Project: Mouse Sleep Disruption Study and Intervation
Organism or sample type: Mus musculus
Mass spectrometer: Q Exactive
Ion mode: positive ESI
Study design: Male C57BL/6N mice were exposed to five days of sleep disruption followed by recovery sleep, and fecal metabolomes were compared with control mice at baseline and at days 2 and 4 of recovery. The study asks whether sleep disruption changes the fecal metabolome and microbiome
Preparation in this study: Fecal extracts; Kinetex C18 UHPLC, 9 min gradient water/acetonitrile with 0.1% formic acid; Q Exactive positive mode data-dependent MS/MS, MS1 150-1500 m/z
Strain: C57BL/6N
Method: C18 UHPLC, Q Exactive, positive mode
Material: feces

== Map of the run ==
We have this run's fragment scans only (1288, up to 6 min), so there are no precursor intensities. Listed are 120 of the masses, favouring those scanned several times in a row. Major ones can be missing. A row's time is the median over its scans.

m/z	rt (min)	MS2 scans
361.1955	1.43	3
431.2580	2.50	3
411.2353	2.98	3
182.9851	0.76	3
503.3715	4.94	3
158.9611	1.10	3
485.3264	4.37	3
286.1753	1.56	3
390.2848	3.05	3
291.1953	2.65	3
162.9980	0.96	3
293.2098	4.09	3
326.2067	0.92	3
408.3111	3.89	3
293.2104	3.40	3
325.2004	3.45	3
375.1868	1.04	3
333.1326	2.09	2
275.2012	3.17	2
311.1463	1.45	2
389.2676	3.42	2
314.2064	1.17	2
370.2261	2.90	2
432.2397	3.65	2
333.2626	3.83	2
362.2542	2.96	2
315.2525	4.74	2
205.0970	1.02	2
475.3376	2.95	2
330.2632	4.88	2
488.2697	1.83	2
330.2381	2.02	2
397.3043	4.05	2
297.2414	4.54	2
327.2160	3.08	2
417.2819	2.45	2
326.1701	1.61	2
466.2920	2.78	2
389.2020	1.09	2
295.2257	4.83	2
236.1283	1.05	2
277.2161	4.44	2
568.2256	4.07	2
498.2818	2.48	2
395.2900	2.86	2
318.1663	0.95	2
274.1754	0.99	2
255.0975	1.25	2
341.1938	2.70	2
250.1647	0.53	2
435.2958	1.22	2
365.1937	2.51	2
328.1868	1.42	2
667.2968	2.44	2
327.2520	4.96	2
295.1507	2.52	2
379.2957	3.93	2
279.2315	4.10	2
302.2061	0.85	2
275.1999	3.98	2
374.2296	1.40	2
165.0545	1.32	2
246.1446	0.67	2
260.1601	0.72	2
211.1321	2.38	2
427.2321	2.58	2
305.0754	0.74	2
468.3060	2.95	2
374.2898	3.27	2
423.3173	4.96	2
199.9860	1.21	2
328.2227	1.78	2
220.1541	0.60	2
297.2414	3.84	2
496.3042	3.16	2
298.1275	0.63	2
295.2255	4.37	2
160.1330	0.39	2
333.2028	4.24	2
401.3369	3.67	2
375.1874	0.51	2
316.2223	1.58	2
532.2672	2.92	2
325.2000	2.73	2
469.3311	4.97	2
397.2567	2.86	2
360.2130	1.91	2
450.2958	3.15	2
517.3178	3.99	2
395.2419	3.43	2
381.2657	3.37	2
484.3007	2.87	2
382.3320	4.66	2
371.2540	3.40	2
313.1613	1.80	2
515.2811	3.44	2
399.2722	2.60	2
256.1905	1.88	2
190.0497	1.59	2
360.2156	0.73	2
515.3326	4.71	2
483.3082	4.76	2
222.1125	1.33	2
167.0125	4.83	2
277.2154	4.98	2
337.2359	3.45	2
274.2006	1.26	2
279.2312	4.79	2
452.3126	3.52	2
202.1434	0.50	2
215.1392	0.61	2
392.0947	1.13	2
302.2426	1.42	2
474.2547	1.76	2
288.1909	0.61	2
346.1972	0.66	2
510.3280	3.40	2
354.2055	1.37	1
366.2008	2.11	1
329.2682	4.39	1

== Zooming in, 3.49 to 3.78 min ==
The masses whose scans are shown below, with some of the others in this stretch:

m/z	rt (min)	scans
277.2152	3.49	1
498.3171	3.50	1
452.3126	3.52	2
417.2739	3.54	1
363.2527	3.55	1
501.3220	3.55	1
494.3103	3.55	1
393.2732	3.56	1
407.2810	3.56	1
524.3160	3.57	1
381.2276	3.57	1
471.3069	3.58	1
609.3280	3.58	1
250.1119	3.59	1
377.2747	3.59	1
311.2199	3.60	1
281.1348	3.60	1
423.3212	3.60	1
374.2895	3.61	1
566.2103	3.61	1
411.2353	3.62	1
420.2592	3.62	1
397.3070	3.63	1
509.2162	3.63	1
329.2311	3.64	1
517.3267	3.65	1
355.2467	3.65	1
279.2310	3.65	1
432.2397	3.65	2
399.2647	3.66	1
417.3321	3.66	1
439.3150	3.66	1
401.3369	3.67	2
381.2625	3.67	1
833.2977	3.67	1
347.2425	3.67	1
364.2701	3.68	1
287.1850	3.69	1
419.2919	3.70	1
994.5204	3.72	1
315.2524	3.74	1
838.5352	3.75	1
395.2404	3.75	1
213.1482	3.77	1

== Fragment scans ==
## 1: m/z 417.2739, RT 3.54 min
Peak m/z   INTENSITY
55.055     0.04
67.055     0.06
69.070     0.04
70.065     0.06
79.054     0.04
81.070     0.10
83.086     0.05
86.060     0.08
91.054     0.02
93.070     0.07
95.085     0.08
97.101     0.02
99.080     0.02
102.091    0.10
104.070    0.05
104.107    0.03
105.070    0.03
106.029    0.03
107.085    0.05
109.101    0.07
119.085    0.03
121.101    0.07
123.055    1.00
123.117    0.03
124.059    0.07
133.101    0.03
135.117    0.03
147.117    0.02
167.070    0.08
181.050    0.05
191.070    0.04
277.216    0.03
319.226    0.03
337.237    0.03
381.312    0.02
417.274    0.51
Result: Best ion formula, uncertain: C22H38N2NaO4+. This ion alone may not settle the call. Confidence 0.55.
Annotated peaks:
- 55.055 = C4H7+
- 67.055 = C5H7+
- 69.070 = C5H9+
- 70.065 = C4H8N+
- 81.070 = C6H9+
- 83.086 = C6H11+
- 86.060 = C4H8NO+
- 93.070 = C7H9+
- 95.085 = C7H11+
- 102.091 = C5H12NO+
- 104.070 = C4H10NO2+
- 107.085 = C8H11+
- 109.101 = C8H13+
- 123.055 = C6H7N2O+
- 167.070 = C9H11O3+
- 181.050 = C9H9O4+
- 417.274 = precursor

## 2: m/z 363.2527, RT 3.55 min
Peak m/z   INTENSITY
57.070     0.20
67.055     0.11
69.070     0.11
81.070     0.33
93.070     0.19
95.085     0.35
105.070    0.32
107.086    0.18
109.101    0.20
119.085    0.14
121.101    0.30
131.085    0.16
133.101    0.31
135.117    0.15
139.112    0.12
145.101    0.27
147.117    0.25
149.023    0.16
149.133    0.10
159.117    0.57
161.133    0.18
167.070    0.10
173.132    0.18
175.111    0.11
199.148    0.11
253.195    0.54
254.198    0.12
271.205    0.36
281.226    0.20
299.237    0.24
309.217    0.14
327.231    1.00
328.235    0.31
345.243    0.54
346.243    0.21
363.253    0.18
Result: C22H35O4+; most likely C22H34O4 as [M+H]+. No structure assigned. Confidence 0.82. Likely class: Steroids and steroid derivatives.
Candidates, with the chance of each:
- Dinorhyocholic acid, CC(C(=O)O)C1CCC2C3C(O)C(O)C4CC(O)CCC4(C)C3CCC12C as [M+H-H2O]+: 12%
- CC1C(=O)OC2CC3C4CCC5CC(O)C(O)CC5(C)C4CCC3(C)C21 as [M+H]+: 9%
- CC(C(=O)O)C1CCC2C3CCC4CC(O)CCC4(C)C3C(=O)CC12C as [M+H]+: 8%
- Dinoravicholic acid, CC(C(=O)O)C1C(O)CC2C3C(O)CC4CC(O)CCC4(C)C3CCC21C as [M+H-H2O]+: 7%
- not listed: 64%
Annotated peaks:
- 57.070 = C4H9+
- 67.055 = C5H7+
- 69.070 = C5H9+
- 81.070 = C6H9+
- 93.070 = C7H9+
- 95.085 = C7H11+
- 105.070 = C8H9+
- 107.086 = C8H11+
- 109.101 = C8H13+
- 119.085 = C9H11+
- 131.085 = C10H11+
- 133.101 = C10H13+
- 135.117 = C10H15+
- 139.112 = C9H15O+
- 145.101 = C11H13+
- 147.117 = C11H15+
- 149.023 = C8H5O3+
- 149.133 = C11H17+
- 159.117 = C12H15+
- 161.133 = C12H17+
- 167.070 = C9H11O3+
- 173.132 = C13H17+
- 175.111 = C12H15O+
- 199.148 = C15H19+
- 253.195 = C19H25+
- 271.205 = C19H27O+ loss of C3H8O3
- 281.226 = C21H29+
- 299.237 = C21H31O+ loss of CH2O2 + H2O
- 327.231 = C22H31O2+ loss of 2 H2O
- 345.243 = C22H33O3+ loss of H2O
- 363.253 = precursor

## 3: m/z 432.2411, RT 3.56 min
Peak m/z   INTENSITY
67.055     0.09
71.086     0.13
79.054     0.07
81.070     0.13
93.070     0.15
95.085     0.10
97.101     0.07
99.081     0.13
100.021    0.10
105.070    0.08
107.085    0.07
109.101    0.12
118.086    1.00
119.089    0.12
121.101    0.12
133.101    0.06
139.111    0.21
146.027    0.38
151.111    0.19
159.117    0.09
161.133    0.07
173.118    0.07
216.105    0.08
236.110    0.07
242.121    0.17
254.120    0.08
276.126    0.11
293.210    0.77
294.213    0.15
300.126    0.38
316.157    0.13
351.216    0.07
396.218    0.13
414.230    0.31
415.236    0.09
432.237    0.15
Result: Best ion formula, uncertain: C21H38NO6S+. A better scan would help confirm this. Confidence 0.71.
Annotated peaks:
- 67.055 = C5H7+
- 71.086 = C5H11+
- 79.054 = C6H7+
- 81.070 = C6H9+
- 93.070 = C7H9+
- 95.085 = C7H11+
- 97.101 = C7H13+
- 99.081 = C6H11O+
- 100.021 = C4H6NS+
- 105.070 = C8H9+
- 107.085 = C8H11+
- 109.101 = C8H13+
- 118.086 = C5H12NO2+
- 133.101 = C10H13+
- 139.111 = C9H15O+
- 146.027 = C5H8NO2S+
- 151.111 = C10H15O+
- 159.117 = C12H15+
- 161.133 = C12H17+
- 173.118 = C9H17O3+
- 216.105 = C10H18NO2S+
- 236.110 = C13H18NOS+
- 242.121 = C12H20NO2S+
- 254.120 = C13H20NO2S+
- 276.126 = C12H22NO4S+
- 293.210 = C18H29O3+
- 300.126 = C14H22NO4S+
- 316.157 = C15H26NO4S+
- 351.216 = C20H31O5+
- 396.218 = C21H34NO4S+ loss of 2 H2O
- 414.230 = C21H36NO5S+ loss of H2O
- 432.237 = precursor

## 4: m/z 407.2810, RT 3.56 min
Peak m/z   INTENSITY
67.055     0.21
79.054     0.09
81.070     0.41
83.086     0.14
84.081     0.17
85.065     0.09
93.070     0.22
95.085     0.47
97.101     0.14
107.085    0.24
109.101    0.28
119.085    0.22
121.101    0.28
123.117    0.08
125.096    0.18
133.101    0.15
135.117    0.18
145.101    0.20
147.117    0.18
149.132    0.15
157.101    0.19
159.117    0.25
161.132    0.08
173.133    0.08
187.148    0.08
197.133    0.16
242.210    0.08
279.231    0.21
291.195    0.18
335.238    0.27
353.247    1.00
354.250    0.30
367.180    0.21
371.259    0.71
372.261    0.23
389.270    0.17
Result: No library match. No confident formula. Mass differences fit H2O to 389.270, 2 H2O to 371.259. Small ions: 173.133 C13H17+, 161.132 C12H17+, 159.117 C12H15+, 157.101 C12H13+, 149.132 C11H17+, 147.117 C11H15+, 145.101 C11H13+, 135.117 C10H15+, 133.101 C10H13+, 123.117 C9H15+, 119.085 C9H11+, 109.101 C8H13+, 107.085 C8H11+, 97.101 C7H13+, 95.085 C7H11+, 93.070 C7H9+, 84.081 C5H10N+, 83.086 C6H11+, 81.070 C6H9+, 79.054 C6H7+, 67.055 C5H7+.

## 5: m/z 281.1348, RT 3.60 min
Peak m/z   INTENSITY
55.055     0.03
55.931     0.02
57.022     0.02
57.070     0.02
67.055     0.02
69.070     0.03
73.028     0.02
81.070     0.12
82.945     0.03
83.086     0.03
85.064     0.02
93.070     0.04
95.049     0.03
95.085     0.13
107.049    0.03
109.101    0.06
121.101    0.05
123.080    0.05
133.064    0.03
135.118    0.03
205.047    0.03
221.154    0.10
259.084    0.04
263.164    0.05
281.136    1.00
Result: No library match. No confident formula. Small ions: 135.118 C10H15+, 109.101 C8H13+, 95.085 C7H11+, 93.070 C7H9+, 83.086 C6H11+, 81.070 C6H9+, 73.028 C3H5O2+, 69.070 C5H9+, 67.055 C5H7+, 57.070 C4H9+, 55.055 C4H7+.

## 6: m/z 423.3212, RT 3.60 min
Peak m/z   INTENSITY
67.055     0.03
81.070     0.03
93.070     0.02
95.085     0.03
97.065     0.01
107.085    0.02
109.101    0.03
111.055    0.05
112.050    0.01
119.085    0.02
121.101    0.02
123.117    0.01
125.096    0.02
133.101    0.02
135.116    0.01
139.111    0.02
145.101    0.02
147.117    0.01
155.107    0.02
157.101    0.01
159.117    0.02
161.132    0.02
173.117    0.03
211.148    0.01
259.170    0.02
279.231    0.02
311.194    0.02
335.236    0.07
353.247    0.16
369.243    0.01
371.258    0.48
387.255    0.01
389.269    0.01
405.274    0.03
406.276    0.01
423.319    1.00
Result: Best ion formula, uncertain: C24H43N2O4+. This ion alone may not settle the call.

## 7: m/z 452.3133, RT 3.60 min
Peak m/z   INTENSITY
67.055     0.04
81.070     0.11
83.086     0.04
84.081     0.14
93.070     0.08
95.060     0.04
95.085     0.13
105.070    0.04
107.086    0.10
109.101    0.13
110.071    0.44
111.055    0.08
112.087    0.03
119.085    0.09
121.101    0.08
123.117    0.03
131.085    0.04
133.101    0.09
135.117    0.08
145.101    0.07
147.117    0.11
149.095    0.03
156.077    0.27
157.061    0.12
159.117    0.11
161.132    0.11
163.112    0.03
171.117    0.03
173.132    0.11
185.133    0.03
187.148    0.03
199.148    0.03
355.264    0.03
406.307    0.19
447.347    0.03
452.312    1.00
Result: Best ion formula, uncertain: C24H42N3O5+. A better scan would help confirm this. Confidence 0.68.
Annotated peaks:
- 67.055 = C5H7+
- 81.070 = C6H9+
- 83.086 = C6H11+
- 84.081 = C5H10N+
- 93.070 = C7H9+
- 95.060 = C5H7N2+
- 95.085 = C7H11+
- 105.070 = C8H9+
- 107.086 = C8H11+
- 109.101 = C8H13+
- 110.071 = C5H8N3+
- 111.055 = C5H7N2O+
- 112.087 = C5H10N3+
- 119.085 = C9H11+
- 123.117 = C9H15+
- 131.085 = C10H11+
- 133.101 = C10H13+
- 135.117 = C10H15+
- 145.101 = C11H13+
- 147.117 = C11H15+
- 149.095 = C10H13O+
- 156.077 = C6H10N3O2+
- 157.061 = C6H9N2O3+
- 159.117 = C12H15+
- 161.132 = C12H17+
- 163.112 = C11H15O+
- 171.117 = C13H15+
- 173.132 = C13H17+
- 185.133 = C14H17+
- 187.148 = C14H19+
- 199.148 = C15H19+
- 406.307 = C23H40N3O3+ loss of CH2O2
- 452.312 = precursor

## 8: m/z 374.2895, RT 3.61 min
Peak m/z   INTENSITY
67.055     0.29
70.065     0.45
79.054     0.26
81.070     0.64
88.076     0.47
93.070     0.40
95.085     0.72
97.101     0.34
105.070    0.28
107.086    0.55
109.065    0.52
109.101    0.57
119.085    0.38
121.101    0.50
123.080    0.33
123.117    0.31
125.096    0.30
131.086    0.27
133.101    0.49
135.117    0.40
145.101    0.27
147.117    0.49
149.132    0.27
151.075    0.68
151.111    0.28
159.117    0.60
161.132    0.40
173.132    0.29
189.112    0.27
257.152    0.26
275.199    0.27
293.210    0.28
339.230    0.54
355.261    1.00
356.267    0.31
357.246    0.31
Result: Best ion formula, uncertain: C20H40NO5+. Confidence 0.82.
Annotated peaks:
- 67.055 = C5H7+
- 79.054 = C6H7+
- 81.070 = C6H9+
- 93.070 = C7H9+
- 95.085 = C7H11+
- 97.101 = C7H13+
- 105.070 = C8H9+
- 107.086 = C8H11+
- 109.065 = C7H9O+
- 109.101 = C8H13+
- 119.085 = C9H11+
- 123.080 = C8H11O+
- 123.117 = C9H15+
- 125.096 = C8H13O+
- 131.086 = C10H11+
- 133.101 = C10H13+
- 135.117 = C10H15+
- 145.101 = C11H13+
- 147.117 = C11H15+
- 149.132 = C11H17+
- 151.075 = C9H11O2+
- 151.111 = C10H15O+
- 159.117 = C12H15+
- 161.132 = C12H17+
- 173.132 = C13H17+
- 189.112 = C9H17O4+
- 275.199 = C18H27O2+
- 293.210 = C18H29O3+

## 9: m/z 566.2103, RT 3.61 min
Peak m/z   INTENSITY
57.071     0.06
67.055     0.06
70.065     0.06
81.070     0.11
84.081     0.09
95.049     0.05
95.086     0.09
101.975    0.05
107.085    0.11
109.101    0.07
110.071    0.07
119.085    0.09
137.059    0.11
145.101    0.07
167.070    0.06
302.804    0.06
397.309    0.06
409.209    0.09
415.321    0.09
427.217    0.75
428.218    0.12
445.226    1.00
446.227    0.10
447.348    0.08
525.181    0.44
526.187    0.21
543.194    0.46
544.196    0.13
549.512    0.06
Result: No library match. No confident formula. Small ions: 145.101 C11H13+, 109.101 C8H13+, 107.085 C8H11+, 95.086 C7H11+, 84.081 C5H10N+, 81.070 C6H9+, 70.065 C4H8N+, 67.055 C5H7+, 57.071 C4H9+.

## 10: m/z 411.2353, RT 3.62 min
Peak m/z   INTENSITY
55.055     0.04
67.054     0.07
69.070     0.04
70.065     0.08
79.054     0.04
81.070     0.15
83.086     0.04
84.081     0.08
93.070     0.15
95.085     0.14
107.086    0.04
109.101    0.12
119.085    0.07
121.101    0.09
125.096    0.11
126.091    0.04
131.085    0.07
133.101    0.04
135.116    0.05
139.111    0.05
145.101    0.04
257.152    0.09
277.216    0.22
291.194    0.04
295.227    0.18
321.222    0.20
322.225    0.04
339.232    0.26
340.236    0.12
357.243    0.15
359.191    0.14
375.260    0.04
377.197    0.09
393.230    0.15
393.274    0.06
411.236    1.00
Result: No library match. No confident formula. Mass differences fit HCl to 375.260. Small ions: 145.101 C11H13+, 135.116 C10H15+, 133.101 C10H13+, 131.085 C10H11+, 119.085 C9H11+, 109.101 C8H13+, 107.086 C8H11+, 95.085 C7H11+, 93.070 C7H9+, 84.081 C5H10N+, 83.086 C6H11+, 81.070 C6H9+, 79.054 C6H7+, 70.065 C4H8N+, 69.070 C5H9+, 67.054 C5H7+, 55.055 C4H7+.

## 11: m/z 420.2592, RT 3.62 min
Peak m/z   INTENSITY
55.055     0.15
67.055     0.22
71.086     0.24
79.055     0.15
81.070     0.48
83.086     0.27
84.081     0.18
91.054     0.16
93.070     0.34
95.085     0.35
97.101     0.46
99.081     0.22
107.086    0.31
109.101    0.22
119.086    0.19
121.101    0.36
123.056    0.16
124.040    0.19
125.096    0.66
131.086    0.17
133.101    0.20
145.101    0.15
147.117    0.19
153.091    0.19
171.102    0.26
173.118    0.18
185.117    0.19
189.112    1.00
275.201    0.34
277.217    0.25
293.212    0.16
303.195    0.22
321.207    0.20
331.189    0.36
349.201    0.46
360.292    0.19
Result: Best ion formula, uncertain: C20H38NO8+. Confidence 0.70.
Annotated peaks:
- 55.055 = C4H7+
- 67.055 = C5H7+
- 71.086 = C5H11+
- 79.055 = C6H7+
- 81.070 = C6H9+
- 83.086 = C6H11+
- 91.054 = C7H7+
- 93.070 = C7H9+
- 95.085 = C7H11+
- 97.101 = C7H13+
- 99.081 = C6H11O+
- 107.086 = C8H11+
- 109.101 = C8H13+
- 119.086 = C9H11+
- 125.096 = C8H13O+
- 131.086 = C10H11+
- 133.101 = C10H13+
- 145.101 = C11H13+
- 147.117 = C11H15+
- 153.091 = C9H13O2+
- 171.102 = C9H15O3+
- 173.118 = C9H17O3+
- 185.117 = C10H17O3+
- 189.112 = C9H17O4+
- 275.201 = C18H27O2+
- 277.217 = C18H29O2+
- 293.212 = C18H29O3+
- 303.195 = C19H27O3+
- 321.207 = C19H29O4+
- 331.189 = C20H27O4+
- 349.201 = C20H29O5+

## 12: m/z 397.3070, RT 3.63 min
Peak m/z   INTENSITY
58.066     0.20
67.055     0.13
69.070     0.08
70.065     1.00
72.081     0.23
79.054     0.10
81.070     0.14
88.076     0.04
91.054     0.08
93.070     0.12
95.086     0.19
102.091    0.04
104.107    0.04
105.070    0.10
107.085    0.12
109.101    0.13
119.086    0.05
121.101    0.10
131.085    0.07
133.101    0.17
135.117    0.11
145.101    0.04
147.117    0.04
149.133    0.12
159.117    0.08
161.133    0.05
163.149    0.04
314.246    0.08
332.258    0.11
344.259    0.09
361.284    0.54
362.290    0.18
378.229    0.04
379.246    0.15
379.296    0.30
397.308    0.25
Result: C22H41N2O4+; most likely C22H40N2O4 as [M+H]+. No structure assigned. Confidence 0.75.
Annotated peaks:
- 58.066 = C3H8N+
- 67.055 = C5H7+
- 69.070 = C5H9+
- 70.065 = C4H8N+
- 72.081 = C4H10N+
- 79.054 = C6H7+
- 81.070 = C6H9+
- 91.054 = C7H7+
- 93.070 = C7H9+
- 95.086 = C7H11+
- 104.107 = C5H14NO+
- 105.070 = C8H9+
- 107.085 = C8H11+
- 109.101 = C8H13+
- 119.086 = C9H11+
- 131.085 = C10H11+
- 133.101 = C10H13+
- 135.117 = C10H15+
- 145.101 = C11H13+
- 147.117 = C11H15+
- 149.133 = C11H17+
- 159.117 = C12H15+
- 161.133 = C12H17+
- 163.149 = C12H19+
- 314.246 = C21H32NO+
- 332.258 = C21H34NO2+
- 344.259 = C22H34NO2+ loss of 2 H2O + NH3
- 361.284 = C22H37N2O2+ loss of 2 H2O
- 379.296 = C22H39N2O3+ loss of H2O
- 397.308 = precursor

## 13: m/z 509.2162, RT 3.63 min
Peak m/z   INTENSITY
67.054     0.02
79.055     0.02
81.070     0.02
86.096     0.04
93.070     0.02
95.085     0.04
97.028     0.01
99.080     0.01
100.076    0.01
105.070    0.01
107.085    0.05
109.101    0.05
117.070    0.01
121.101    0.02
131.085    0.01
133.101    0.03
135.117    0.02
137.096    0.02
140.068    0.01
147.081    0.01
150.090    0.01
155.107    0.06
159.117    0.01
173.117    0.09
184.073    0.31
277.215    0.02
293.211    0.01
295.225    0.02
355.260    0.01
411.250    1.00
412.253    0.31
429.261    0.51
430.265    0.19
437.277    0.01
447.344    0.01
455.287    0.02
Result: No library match. No confident formula. Mass differences fit SO3 to 429.261. Small ions: 109.101 C8H13+.

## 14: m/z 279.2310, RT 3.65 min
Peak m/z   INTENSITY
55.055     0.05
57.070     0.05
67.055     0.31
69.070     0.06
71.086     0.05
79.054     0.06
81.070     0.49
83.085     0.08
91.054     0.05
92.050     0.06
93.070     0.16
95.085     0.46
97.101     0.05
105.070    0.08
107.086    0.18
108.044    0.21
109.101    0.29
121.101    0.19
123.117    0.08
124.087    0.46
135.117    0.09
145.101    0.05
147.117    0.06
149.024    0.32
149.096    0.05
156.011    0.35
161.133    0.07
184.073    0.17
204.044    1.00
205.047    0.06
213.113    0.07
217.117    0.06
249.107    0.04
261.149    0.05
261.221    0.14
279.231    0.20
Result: The ion is C18H31O2+.

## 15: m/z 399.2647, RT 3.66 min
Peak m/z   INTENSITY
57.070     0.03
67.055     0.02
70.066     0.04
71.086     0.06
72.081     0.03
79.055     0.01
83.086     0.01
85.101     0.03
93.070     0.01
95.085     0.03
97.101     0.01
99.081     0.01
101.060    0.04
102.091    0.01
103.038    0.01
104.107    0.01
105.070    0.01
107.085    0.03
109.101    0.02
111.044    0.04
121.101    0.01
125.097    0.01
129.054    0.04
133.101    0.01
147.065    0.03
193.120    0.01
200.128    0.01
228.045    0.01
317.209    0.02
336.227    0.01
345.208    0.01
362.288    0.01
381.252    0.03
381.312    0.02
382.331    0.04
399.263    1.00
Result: Best ion formula, uncertain: C22H36N2NaO3+. This ion alone may not settle the call. Confidence 0.62.
Annotated peaks:
- 57.070 = C4H9+
- 67.055 = C5H7+
- 70.066 = C4H8N+
- 71.086 = C5H11+
- 72.081 = C4H10N+
- 79.055 = C6H7+
- 83.086 = C6H11+
- 85.101 = C6H13+
- 93.070 = C7H9+
- 95.085 = C7H11+
- 97.101 = C7H13+
- 99.081 = C6H11O+
- 101.060 = C5H9O2+
- 102.091 = C5H12NO+
- 103.038 = C4H7O3+
- 104.107 = C5H14NO+
- 105.070 = C8H9+
- 107.085 = C8H11+
- 109.101 = C8H13+
- 111.044 = C6H7O2+
- 125.097 = C8H13O+
- 129.054 = C6H9O3+
- 133.101 = C10H13+
- 193.120 = C10H18NaO2+
- 200.128 = C10H18NO3+
- 381.252 = C22H34N2NaO2+ loss of H2O
- 399.263 = precursor

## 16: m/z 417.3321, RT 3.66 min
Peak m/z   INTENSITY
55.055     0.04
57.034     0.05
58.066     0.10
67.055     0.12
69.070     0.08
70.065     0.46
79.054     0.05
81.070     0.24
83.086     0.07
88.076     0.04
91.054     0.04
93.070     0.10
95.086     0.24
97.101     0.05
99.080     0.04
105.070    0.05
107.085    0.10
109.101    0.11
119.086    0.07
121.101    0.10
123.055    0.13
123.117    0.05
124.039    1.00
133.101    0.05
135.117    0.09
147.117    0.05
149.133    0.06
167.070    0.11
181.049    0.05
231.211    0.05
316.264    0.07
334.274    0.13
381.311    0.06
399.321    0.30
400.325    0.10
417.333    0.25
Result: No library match. No confident formula. Mass differences fit H2O to 399.321. Small ions: 149.133 C11H17+, 147.117 C11H15+, 135.117 C10H15+, 119.086 C9H11+, 109.101 C8H13+, 107.085 C8H11+, 97.101 C7H13+, 95.086 C7H11+, 93.070 C7H9+, 83.086 C6H11+, 81.070 C6H9+, 79.054 C6H7+, 70.065 C4H8N+, 69.070 C5H9+, 67.055 C5H7+, 58.066 C3H8N+, 57.034 C3H5O+.

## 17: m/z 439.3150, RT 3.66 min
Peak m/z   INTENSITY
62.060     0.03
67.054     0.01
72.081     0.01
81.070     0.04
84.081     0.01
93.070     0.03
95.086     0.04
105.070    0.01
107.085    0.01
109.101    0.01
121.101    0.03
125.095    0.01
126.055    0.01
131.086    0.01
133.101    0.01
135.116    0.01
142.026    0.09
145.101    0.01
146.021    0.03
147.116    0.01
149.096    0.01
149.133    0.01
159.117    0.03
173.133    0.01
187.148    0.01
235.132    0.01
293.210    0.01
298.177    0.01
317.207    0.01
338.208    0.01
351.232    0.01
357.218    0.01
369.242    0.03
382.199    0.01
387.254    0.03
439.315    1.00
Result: Best ion formula, uncertain: C24H43N2O5+. This ion alone may not settle the call. Confidence 0.62.
Annotated peaks:
- 62.060 = C2H8NO+
- 67.054 = C5H7+
- 72.081 = C4H10N+
- 81.070 = C6H9+
- 84.081 = C5H10N+
- 93.070 = C7H9+
- 95.086 = C7H11+
- 105.070 = C8H9+
- 107.085 = C8H11+
- 109.101 = C8H13+
- 125.095 = C8H13O+
- 126.055 = C6H8NO2+
- 131.086 = C10H11+
- 133.101 = C10H13+
- 135.116 = C10H15+
- 145.101 = C11H13+
- 147.116 = C11H15+
- 149.096 = C10H13O+
- 149.133 = C11H17+
- 159.117 = C12H15+
- 173.133 = C13H17+
- 187.148 = C14H19+
- 235.132 = C14H19O3+
- 293.210 = C18H29O3+
- 317.207 = C15H29N2O5+
- 439.315 = precursor

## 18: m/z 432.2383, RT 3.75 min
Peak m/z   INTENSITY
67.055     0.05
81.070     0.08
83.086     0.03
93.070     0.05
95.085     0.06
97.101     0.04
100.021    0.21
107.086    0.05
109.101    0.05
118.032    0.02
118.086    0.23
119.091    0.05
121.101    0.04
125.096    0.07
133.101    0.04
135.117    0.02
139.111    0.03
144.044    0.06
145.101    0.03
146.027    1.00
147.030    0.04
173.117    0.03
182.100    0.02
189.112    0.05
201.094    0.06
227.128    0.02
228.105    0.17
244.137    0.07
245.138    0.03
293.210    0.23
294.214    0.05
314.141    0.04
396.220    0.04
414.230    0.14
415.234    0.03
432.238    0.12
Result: Best ion formula, uncertain: C21H38NO6S+. A better scan would help confirm this. Confidence 0.71.
Annotated peaks:
- 67.055 = C5H7+
- 81.070 = C6H9+
- 93.070 = C7H9+
- 95.085 = C7H11+
- 97.101 = C7H13+
- 100.021 = C4H6NS+
- 107.086 = C8H11+
- 109.101 = C8H13+
- 118.086 = C5H12NO2+
- 125.096 = C8H13O+
- 144.044 = C9H6NO+
- 146.027 = C5H8NO2S+
- 189.112 = C9H17O4+
- 201.094 = C10H17O2S+
- 228.105 = C11H18NO2S+
- 244.137 = C12H22NO2S+
- 293.210 = C18H29O3+
- 314.141 = C15H24NO4S+
- 414.230 = C21H36NO5S+ loss of H2O
- 432.238 = precursor

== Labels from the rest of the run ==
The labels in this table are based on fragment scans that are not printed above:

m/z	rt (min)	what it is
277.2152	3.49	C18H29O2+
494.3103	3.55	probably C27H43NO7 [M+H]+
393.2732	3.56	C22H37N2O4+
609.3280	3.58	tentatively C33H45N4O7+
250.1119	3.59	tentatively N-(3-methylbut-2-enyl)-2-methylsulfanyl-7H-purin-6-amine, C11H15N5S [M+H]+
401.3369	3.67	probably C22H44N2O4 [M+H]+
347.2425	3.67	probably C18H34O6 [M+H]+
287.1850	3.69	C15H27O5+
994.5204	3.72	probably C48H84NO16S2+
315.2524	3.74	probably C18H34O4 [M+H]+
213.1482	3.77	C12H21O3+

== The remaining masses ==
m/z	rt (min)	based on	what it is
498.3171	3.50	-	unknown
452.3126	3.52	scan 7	tentatively C24H42N3O5+
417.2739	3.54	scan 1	tentatively C22H38N2NaO4+
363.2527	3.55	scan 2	probably C22H34O4 [M+H]+
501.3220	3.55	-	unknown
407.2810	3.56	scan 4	unknown
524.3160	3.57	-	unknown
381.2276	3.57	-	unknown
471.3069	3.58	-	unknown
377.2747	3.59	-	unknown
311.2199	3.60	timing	probably [M+H-2H2O]+ of the molecule that gives 347.2425 (C18H34O6)
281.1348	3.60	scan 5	unknown
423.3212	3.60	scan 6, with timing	tentatively C24H43N2O4+, though it may just be [M+Na]+ of the molecule that gives 401.3369 (C22H44N2O4)
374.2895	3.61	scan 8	tentatively C20H40NO5+
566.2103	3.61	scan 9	unknown
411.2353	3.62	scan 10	unknown
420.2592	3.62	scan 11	tentatively C20H38NO8+
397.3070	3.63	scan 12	probably C22H40N2O4 [M+H]+
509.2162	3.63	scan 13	unknown
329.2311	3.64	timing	probably [M+H-H2O]+ of the molecule that gives 347.2425 (C18H34O6)
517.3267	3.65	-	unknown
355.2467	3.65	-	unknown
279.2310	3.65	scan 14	probably C18H31O2+
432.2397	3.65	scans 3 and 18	tentatively C21H38NO6S+
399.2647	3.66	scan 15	tentatively C22H36N2NaO3+
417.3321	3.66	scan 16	unknown
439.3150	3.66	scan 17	tentatively C24H43N2O5+
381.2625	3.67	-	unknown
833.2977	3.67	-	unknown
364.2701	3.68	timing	probably [M+NH4]+ of the molecule that gives 347.2425 (C18H34O6)
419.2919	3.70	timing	probably [M+Na]+ of the molecule that gives 397.3070 (C22H40N2O4)
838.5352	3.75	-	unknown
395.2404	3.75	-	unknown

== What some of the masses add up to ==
- At 3.63 min, 2 masses probably come from one molecule, C22H40N2O4: 397.3070 [M+H]+ and 419.2919 [M+Na]+.
- At 3.67 min, 4 masses probably come from one molecule, C18H34O6: 347.2425 [M+H]+, 364.2701 [M+NH4]+, 329.2311 [M+H-H2O]+ and 311.2199 [M+H-2H2O]+.